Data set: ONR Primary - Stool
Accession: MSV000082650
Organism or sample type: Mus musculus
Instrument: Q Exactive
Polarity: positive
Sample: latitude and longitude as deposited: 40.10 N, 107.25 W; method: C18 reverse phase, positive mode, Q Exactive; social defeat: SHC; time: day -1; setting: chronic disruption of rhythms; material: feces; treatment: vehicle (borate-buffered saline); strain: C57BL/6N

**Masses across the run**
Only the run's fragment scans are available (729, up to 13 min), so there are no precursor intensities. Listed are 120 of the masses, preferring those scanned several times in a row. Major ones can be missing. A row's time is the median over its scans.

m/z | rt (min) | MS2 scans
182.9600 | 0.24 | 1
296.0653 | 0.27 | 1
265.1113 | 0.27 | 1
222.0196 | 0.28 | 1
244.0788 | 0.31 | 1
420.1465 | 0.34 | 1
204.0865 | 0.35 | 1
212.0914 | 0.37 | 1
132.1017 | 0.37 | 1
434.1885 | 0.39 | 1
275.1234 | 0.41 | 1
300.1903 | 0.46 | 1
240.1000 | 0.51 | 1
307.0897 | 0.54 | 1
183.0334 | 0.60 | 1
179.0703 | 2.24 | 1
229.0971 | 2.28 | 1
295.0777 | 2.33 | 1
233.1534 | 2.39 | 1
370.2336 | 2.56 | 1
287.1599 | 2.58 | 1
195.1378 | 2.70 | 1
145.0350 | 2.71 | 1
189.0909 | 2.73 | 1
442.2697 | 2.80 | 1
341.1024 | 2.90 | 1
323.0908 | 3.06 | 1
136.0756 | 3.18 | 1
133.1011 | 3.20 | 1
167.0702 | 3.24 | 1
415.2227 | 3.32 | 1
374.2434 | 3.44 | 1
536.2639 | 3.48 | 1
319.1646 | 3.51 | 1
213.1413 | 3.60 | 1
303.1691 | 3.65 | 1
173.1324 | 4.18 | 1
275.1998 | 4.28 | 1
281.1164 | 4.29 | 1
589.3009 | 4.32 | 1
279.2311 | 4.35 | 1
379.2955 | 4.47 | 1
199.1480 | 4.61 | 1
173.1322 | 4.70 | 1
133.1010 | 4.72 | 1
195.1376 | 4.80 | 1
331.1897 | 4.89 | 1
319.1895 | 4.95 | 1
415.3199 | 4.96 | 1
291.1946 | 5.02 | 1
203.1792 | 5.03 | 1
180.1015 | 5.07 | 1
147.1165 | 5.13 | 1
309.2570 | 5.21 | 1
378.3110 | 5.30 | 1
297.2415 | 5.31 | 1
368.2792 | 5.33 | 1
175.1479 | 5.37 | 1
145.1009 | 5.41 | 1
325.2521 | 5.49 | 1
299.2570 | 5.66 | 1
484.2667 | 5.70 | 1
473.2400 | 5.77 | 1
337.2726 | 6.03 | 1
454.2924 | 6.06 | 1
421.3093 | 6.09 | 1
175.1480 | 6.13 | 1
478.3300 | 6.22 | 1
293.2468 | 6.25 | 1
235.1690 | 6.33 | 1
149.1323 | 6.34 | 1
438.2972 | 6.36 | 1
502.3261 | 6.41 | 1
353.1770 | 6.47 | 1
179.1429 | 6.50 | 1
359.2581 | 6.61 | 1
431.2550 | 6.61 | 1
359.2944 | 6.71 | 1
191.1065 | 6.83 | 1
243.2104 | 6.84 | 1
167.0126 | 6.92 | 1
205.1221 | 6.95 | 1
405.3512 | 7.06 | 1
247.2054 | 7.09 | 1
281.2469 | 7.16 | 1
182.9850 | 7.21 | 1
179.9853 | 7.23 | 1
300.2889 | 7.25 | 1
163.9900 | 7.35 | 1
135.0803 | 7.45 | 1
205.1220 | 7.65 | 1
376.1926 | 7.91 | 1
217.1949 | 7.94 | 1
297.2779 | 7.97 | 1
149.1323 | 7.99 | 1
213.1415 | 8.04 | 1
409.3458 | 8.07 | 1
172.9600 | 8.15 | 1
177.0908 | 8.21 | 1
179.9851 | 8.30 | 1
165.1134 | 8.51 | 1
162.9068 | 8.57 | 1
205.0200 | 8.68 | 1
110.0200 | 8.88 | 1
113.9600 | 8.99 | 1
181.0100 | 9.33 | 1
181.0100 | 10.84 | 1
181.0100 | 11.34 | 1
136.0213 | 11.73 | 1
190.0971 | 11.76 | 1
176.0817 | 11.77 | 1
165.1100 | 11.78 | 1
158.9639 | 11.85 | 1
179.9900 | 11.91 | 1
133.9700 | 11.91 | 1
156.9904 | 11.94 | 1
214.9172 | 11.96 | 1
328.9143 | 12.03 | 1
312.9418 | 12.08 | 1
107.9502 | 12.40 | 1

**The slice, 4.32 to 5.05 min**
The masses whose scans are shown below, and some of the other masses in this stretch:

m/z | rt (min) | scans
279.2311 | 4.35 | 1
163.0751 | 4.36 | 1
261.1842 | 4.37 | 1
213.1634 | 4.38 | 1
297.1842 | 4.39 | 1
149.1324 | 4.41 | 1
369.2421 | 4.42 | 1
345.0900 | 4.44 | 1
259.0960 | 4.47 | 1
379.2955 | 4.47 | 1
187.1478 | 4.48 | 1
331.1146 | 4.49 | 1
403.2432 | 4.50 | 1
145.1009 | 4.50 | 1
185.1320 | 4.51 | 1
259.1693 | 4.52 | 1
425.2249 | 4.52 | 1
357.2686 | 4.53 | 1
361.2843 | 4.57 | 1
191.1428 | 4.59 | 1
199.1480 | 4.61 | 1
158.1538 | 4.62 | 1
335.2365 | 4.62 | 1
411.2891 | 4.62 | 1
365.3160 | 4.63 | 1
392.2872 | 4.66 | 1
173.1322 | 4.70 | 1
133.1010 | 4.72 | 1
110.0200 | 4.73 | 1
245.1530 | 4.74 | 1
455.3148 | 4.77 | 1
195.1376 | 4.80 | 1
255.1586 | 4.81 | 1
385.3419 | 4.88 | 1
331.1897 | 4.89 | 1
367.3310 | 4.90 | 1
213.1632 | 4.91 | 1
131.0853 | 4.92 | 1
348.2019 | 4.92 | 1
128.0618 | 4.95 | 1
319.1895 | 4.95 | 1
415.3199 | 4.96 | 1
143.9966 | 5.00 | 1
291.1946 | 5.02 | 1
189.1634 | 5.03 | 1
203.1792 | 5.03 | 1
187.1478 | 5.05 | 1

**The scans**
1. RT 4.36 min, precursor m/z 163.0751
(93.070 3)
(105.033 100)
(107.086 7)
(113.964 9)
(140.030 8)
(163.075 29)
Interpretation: Ion formula C10H11O2+; adduct and structure open. Estimated probability 0.94.
Candidates, with the chance of each: 3-hydroxypropyl benzoate, O=C(OCCCO)c1ccccc1 as [M+H-H2O]+ 0.05; Benzoylacetone, CC(=O)CC(=O)c1ccccc1 as [M+H]+ 0.05; Allyl benzoate, C=CCOC(=O)c1ccccc1 as [M+H]+ 0.04; none of these 0.86
Peaks: 163.075 precursor; 107.086 C8H11+ (loss of C2O2); 105.033 C7H5O+ (loss of C3H6O)

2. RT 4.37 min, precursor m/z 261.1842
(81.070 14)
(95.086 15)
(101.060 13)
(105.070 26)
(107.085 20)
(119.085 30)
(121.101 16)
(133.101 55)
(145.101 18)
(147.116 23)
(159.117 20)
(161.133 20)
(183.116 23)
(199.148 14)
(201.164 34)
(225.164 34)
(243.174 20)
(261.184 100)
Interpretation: Ion formula C17H25O2+; adduct and structure open. Estimated probability 1.00.
Peaks: 261.184 precursor; 243.174 C17H23O+ (loss of H2O); 225.164 C17H21+ (loss of 2 H2O); 201.164 C15H21+ (loss of C2H4O2); 199.148 C15H19+ (loss of C2H6O2); 183.116 C14H15+; 161.133 C12H17+; 159.117 C12H15+; 147.116 C11H15+; 145.101 C11H13+; 133.101 C10H13+; 121.101 C9H13+; 119.085 C9H11+; 107.085 C8H11+; 105.070 C8H9+; 101.060 C5H9O2+; 95.086 C7H11+; 81.070 C6H9+

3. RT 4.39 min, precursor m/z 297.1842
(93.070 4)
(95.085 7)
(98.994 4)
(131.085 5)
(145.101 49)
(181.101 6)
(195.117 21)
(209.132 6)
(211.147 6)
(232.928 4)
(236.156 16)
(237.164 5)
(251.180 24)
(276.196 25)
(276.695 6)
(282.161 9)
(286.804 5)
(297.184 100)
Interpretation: Ion formula C20H25O2+; adduct and structure open. Estimated probability 1.00.
Peaks: 297.184 precursor; 282.161 C19H22O2+•; 251.180 C19H23+ (loss of CH2O2); 237.164 C18H21+ (loss of C2H4O2); 236.156 C18H20+•; 209.132 C16H17+ (loss of C4H8O2); 195.117 C15H15+; 181.101 C14H13+; 145.101 C11H13+; 131.085 C10H11+; 95.085 C7H11+; 93.070 C7H9+

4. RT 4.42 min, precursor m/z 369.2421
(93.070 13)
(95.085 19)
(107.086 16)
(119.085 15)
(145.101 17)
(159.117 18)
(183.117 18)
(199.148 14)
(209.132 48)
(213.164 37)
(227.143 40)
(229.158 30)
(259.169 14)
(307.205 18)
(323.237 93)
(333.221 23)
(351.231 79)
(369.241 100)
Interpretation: Ion formula C24H33O3+; adduct and structure open. Estimated probability 1.00. Likely class: Steroids and steroid derivatives.
Peaks: 369.241 precursor; 351.231 C24H31O2+ (loss of H2O); 333.221 C24H29O+ (loss of 2 H2O); 323.237 C23H31O+ (loss of CH2O2); 307.205 C22H27O+ (loss of C2H6O2); 259.169 C17H23O2+; 229.158 C16H21O+; 227.143 C16H19O+; 213.164 C16H21+; 209.132 C16H17+; 199.148 C15H19+; 183.117 C14H15+; 159.117 C12H15+; 145.101 C11H13+; 119.085 C9H11+; 107.086 C8H11+; 95.085 C7H11+; 93.070 C7H9+

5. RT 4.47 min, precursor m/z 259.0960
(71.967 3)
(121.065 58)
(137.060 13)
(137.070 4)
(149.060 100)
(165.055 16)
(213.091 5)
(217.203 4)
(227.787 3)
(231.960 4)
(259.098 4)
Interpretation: Ion formula C15H15O4+; adduct and structure open. Estimated probability 1.00.
Peaks: 259.098 precursor; 213.091 C14H13O2+ (loss of CH2O2); 165.055 C9H9O3+ (loss of C6H6O); 149.060 C9H9O2+; 137.060 C8H9O2+; 121.065 C8H9O+

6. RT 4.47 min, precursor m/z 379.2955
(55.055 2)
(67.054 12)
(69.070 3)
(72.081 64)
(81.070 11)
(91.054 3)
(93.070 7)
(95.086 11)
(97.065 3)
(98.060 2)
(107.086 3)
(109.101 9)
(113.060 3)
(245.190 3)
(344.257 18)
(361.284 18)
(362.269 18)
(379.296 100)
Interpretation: Ion C22H39N2O3+, likely [M+H]+ of C22H38N2O3; structure open. Estimated probability 0.82.
Peaks: 379.296 precursor; 362.269 C22H36NO3+ (loss of NH3); 361.284 C22H37N2O2+ (loss of H2O); 344.257 C22H34NO2+ (loss of H2O + NH3); 245.190 C17H25O+; 113.060 C6H9O2+; 109.101 C8H13+; 107.086 C8H11+; 95.086 C7H11+; 93.070 C7H9+; 81.070 C6H9+; 72.081 C4H10N+; 69.070 C5H9+; 67.054 C5H7+

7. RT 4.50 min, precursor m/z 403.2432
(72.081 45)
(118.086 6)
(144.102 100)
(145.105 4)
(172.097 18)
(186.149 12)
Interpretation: Best ion formula, uncertain: C19H35N2O7+. Estimated probability 0.60.
Peaks: 186.149 C10H20NO2+; 172.097 C8H14NO3+; 144.102 C7H14NO2+; 118.086 C5H12NO2+; 72.081 C4H10N+

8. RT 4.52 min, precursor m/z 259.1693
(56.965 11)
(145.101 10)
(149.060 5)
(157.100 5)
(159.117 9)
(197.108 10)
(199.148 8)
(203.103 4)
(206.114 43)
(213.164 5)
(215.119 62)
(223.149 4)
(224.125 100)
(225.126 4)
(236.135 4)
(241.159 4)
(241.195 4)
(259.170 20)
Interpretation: Best ion formula, uncertain: C17H23O2+. Much of the strong signal is not assigned to this ion.

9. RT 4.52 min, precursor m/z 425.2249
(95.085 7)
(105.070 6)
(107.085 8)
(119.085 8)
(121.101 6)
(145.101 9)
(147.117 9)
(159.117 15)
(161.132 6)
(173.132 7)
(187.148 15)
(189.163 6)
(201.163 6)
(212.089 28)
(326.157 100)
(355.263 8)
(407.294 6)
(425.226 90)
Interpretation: Small ions: 173.132 C13H17+, 161.132 C12H17+, 159.117 C12H15+, 147.117 C11H15+, 145.101 C11H13+, 121.101 C9H13+, 119.085 C9H11+, 107.085 C8H11+, 105.070 C8H9+, 95.085 C7H11+.

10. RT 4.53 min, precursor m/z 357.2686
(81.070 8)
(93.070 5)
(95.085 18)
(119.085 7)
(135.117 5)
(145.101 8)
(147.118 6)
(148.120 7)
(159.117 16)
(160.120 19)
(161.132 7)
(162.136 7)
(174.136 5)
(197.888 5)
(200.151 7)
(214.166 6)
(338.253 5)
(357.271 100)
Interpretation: Small ions: 145.101 C11H13+, 135.117 C10H15+, 119.085 C9H11+, 95.085 C7H11+, 93.070 C7H9+, 81.070 C6H9+.

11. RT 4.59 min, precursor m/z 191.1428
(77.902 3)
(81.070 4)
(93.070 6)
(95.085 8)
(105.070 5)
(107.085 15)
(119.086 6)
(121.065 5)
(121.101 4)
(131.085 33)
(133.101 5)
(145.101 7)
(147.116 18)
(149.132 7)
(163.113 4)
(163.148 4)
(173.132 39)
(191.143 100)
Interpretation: Ion formula C13H19O+; adduct and structure open. Estimated probability 1.00.
Peaks: 191.143 precursor; 173.132 C13H17+ (loss of H2O); 163.148 C12H19+ (loss of CO); 149.132 C11H17+ (loss of C2H2O); 147.116 C11H15+ (loss of C2H4O); 145.101 C11H13+ (loss of C2H6O); 133.101 C10H13+ (loss of C3H6O); 131.085 C10H11+ (loss of C3H8O); 121.101 C9H13+ (loss of C4H6O); 121.065 C8H9O+ (loss of C5H10); 119.086 C9H11+ (loss of C4H8O); 107.085 C8H11+ (loss of C5H8O); 105.070 C8H9+ (loss of C5H10O); 95.085 C7H11+ (loss of C6H8O); 93.070 C7H9+ (loss of C6H10O); 81.070 C6H9+

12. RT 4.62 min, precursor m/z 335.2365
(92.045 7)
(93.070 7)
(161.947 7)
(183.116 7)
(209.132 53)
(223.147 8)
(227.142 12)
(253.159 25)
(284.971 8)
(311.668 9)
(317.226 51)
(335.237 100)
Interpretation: Best ion formula, uncertain: C24H31O+. Estimated probability 0.70.
Peaks: 335.237 precursor; 317.226 C24H29+ (loss of H2O); 253.159 C18H21O+ (loss of C6H10); 227.142 C16H19O+; 223.147 C17H19+; 209.132 C16H17+; 93.070 C7H9+

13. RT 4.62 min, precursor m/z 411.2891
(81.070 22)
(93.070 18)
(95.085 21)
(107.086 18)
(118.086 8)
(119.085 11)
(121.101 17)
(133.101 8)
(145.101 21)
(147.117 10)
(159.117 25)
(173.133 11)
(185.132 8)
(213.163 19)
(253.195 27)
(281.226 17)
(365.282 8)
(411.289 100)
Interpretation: Ion formula C27H39O3+; adduct and structure open. Estimated probability 0.98.
Peaks: 411.289 precursor; 365.282 C26H37O+ (loss of CH2O2); 281.226 C21H29+; 253.195 C19H25+; 213.163 C16H21+; 185.132 C14H17+; 173.133 C13H17+; 159.117 C12H15+; 147.117 C11H15+; 145.101 C11H13+; 133.101 C10H13+; 121.101 C9H13+; 119.085 C9H11+; 107.086 C8H11+; 95.085 C7H11+; 93.070 C7H9+; 81.070 C6H9+

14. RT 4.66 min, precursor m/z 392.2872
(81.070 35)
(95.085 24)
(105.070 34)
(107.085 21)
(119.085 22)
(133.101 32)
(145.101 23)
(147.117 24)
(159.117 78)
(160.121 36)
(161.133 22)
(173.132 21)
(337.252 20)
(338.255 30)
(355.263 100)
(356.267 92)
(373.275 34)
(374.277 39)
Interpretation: Ion C24H39O4+, likely [M+H]+ of C24H38O4; structure open. What was isolated is the M+1 isotope of that ion. Estimated probability 0.76.

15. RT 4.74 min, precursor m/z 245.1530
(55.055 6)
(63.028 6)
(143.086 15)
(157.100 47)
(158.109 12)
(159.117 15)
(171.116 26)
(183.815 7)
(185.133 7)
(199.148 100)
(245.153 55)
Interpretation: Ion formula C16H21O2+; adduct and structure open. Estimated probability 0.99.
Peaks: 245.153 precursor; 199.148 C15H19+ (loss of CH2O2); 185.133 C14H17+ (loss of C2H4O2); 171.116 C13H15+ (loss of C3H6O2); 159.117 C12H15+ (loss of C4H6O2); 158.109 C12H14+•; 157.100 C12H13+ (loss of C4H8O2); 143.086 C11H11+; 55.055 C4H7+

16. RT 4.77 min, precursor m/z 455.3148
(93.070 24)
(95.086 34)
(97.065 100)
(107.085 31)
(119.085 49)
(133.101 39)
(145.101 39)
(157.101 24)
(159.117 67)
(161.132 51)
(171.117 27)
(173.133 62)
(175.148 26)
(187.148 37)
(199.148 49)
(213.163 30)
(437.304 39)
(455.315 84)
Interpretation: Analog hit: enoxolone | CC1(C(=O)O)CCC2(C)CCC3(C)C(=CC(=O)C4C5(C)CCC(O)C(C)(C)C5CCC43C)C2C1 | [M+H-H2O]+ | delta +1.9793 | +O -CH2. That gives C29H43O4+. The link is tentative.
Peaks: 455.315 precursor; 437.304 C29H41O3+ (loss of H2O); 199.148 C15H19+; 187.148 C14H19+; 175.148 C13H19+; 173.133 C13H17+; 171.117 C13H15+; 161.132 C12H17+; 159.117 C12H15+; 157.101 C12H13+; 145.101 C11H13+; 133.101 C10H13+; 119.085 C9H11+; 107.085 C8H11+; 97.065 C6H9O+; 95.086 C7H11+; 93.070 C7H9+

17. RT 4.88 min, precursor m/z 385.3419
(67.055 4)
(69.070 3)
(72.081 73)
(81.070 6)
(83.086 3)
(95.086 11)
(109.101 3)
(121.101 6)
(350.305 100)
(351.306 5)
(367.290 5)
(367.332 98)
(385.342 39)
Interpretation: Ion C22H45N2O3+, likely [M+H]+ of C22H44N2O3; structure open. Estimated probability 0.97.
Peaks: 385.342 precursor; 367.332 C22H43N2O2+ (loss of H2O); 350.305 C22H40NO2+ (loss of H2O + NH3); 121.101 C9H13+; 95.086 C7H11+; 81.070 C6H9+; 72.081 C4H10N+; 67.055 C5H7+

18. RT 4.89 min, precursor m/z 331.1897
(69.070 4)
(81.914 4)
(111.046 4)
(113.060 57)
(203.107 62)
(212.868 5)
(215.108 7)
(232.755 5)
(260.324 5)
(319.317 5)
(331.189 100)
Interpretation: Ion formula C20H27O4+; adduct and structure open. Estimated probability 0.95.
Candidates for C20H26O4 [M+H]+, with the chance of each: COC(=O)C=C(C)Cc1c(C)c2c(c3c1OCO3)C(C)(C)CCC2 0.15; C=CCc1cc(O)c(CC=C)c(C=CCCC(CC)C(=O)O)c1O 0.04; CC1=C(CCO)C(=O)C(O)=C2C1=CC(=O)C1C(C)(C)CCCC21C 0.03; none of these 0.78
Peaks: 331.189 precursor; 203.107 C13H15O2+; 113.060 C6H9O2+; 69.070 C5H9+

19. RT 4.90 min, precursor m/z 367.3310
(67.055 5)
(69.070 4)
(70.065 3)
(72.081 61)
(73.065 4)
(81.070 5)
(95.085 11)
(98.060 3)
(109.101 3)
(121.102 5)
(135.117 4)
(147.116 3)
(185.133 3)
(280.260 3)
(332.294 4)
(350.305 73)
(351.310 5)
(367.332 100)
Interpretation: Appears at about the same time as scan 17, and together they fit one molecule, C22H44N2O3, as [M+H]+ there and [M+H-H2O]+ here. That would make the ion C22H43N2O2+.
Peaks: 367.332 precursor; 350.305 C22H40NO2+ (loss of NH3); 332.294 C22H38NO+ (loss of H2O + NH3); 185.133 C14H17+; 147.116 C11H15+; 135.117 C10H15+; 121.102 C9H13+; 109.101 C8H13+; 98.060 C5H8NO+; 95.085 C7H11+; 81.070 C6H9+; 73.065 C4H9O+; 72.081 C4H10N+; 70.065 C4H8N+; 69.070 C5H9+; 67.055 C5H7+

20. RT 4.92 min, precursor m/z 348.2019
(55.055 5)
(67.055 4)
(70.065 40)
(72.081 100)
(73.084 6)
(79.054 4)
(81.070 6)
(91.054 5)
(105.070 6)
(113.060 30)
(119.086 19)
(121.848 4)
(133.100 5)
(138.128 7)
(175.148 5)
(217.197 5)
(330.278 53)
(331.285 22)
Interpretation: Best ion formula, uncertain: C16H30NO7+. Estimated probability 0.73.
Peaks: 175.148 C13H19+; 133.100 C10H13+; 119.086 C9H11+; 113.060 C6H9O2+; 105.070 C8H9+; 91.054 C7H7+; 81.070 C6H9+; 79.054 C6H7+; 67.055 C5H7+; 55.055 C4H7+

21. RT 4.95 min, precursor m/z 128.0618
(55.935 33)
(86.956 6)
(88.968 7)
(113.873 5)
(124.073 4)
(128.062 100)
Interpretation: Reads as inorganic or metal-containing ion. A better scan would help confirm this. Estimated probability 0.78.

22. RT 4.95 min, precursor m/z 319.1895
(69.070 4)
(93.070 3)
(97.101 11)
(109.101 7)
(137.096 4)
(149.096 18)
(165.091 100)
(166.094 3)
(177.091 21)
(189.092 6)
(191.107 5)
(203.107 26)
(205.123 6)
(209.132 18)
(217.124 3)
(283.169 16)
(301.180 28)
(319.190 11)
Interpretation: Ion formula C19H27O4+; adduct and structure open. Estimated probability 1.00.
Peaks: 319.190 precursor; 301.180 C19H25O3+ (loss of H2O); 283.169 C19H23O2+ (loss of 2 H2O); 209.132 C16H17+; 205.123 C13H17O2+; 203.107 C13H15O2+; 191.107 C12H15O2+; 189.092 C12H13O2+; 177.091 C11H13O2+; 165.091 C10H13O2+; 149.096 C10H13O+; 137.096 C9H13O+; 109.101 C8H13+; 97.101 C7H13+

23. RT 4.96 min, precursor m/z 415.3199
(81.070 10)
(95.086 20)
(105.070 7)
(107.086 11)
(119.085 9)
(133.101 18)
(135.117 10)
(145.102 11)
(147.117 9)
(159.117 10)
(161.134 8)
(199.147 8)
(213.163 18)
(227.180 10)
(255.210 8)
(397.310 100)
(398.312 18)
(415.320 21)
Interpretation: Ion formula C27H43O3+; adduct and structure open. Estimated probability 1.00.
Peaks: 415.320 precursor; 397.310 C27H41O2+ (loss of H2O); 255.210 C19H27+; 213.163 C16H21+; 199.147 C15H19+; 159.117 C12H15+; 147.117 C11H15+; 145.102 C11H13+; 135.117 C10H15+; 133.101 C10H13+; 119.085 C9H11+; 107.086 C8H11+; 105.070 C8H9+; 95.086 C7H11+; 81.070 C6H9+

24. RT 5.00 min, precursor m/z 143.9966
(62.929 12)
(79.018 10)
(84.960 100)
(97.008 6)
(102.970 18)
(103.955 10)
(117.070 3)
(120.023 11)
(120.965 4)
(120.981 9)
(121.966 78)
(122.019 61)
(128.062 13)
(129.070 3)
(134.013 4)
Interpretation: Reads as inorganic or metal-containing ion. Estimated probability 0.80.

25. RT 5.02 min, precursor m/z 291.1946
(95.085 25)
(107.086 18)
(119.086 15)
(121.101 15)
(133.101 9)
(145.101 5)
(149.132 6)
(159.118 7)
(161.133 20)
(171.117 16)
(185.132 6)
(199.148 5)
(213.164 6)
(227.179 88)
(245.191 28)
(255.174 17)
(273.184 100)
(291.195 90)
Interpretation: Ion C18H27O3+, likely [M+H]+ of C18H26O3; structure open. Estimated probability 0.94.
Peaks: 291.195 precursor; 273.184 C18H25O2+ (loss of H2O); 255.174 C18H23O+ (loss of 2 H2O); 245.191 C17H25O+ (loss of CH2O2); 227.179 C17H23+ (loss of CH2O2 + H2O); 213.164 C16H21+ (loss of C2H6O3); 199.148 C15H19+ (loss of C3H8O3); 185.132 C14H17+; 171.117 C13H15+; 161.133 C12H17+; 149.132 C11H17+; 145.101 C11H13+; 133.101 C10H13+; 121.101 C9H13+; 119.086 C9H11+; 107.086 C8H11+; 95.085 C7H11+

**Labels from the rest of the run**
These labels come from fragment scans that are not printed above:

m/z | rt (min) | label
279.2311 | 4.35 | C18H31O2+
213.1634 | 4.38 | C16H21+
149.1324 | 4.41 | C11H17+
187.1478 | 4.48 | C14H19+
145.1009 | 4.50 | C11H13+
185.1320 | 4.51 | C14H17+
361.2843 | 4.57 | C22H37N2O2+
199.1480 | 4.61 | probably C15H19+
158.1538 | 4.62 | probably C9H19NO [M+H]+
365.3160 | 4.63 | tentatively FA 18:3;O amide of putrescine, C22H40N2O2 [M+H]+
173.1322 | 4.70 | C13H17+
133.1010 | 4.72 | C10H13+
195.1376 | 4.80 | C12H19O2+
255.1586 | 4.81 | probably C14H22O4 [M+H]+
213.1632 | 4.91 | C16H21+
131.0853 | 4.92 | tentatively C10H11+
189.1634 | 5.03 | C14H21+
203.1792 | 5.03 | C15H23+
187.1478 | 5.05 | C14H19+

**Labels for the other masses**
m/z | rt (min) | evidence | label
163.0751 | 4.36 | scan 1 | C10H11O2+
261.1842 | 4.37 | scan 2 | C17H25O2+
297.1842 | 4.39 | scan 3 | C20H25O2+
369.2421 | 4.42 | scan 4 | C24H33O3+
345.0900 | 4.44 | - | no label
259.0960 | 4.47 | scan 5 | C15H15O4+
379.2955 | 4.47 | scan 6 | probably C22H38N2O3 [M+H]+
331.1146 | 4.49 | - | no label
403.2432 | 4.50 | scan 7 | tentatively C19H35N2O7+
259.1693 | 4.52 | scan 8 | tentatively C17H23O2+ (the spectrum may be mixed)
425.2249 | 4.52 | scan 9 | no label
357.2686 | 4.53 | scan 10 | no label
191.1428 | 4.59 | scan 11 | C13H19O+
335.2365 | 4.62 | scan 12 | tentatively C24H31O+
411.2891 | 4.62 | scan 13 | C27H39O3+
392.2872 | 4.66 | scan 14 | perhaps an isotope peak of C24H39O4+
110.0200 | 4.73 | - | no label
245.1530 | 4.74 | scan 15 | C16H21O2+
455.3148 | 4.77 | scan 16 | C29H43O4+
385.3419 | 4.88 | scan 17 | probably C22H44N2O3 [M+H]+
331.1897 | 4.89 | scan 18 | C20H27O4+
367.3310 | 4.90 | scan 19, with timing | probably [M+H-H2O]+ of the molecule that gives 385.3419 (C22H44N2O3)
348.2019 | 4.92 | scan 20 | tentatively C16H30NO7+
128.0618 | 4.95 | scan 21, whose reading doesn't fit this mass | no label
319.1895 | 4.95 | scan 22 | C19H27O4+
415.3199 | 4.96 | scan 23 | C27H43O3+
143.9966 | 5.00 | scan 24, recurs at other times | probably an inorganic or metal-containing ion (perhaps background, or a peak's tail)
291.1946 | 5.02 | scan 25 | probably C18H26O3 [M+H]+

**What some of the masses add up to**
- At 4.88 min, 2 masses probably come from one molecule, C22H44N2O3: 385.3419 [M+H]+ and 367.3310 [M+H-H2O]+.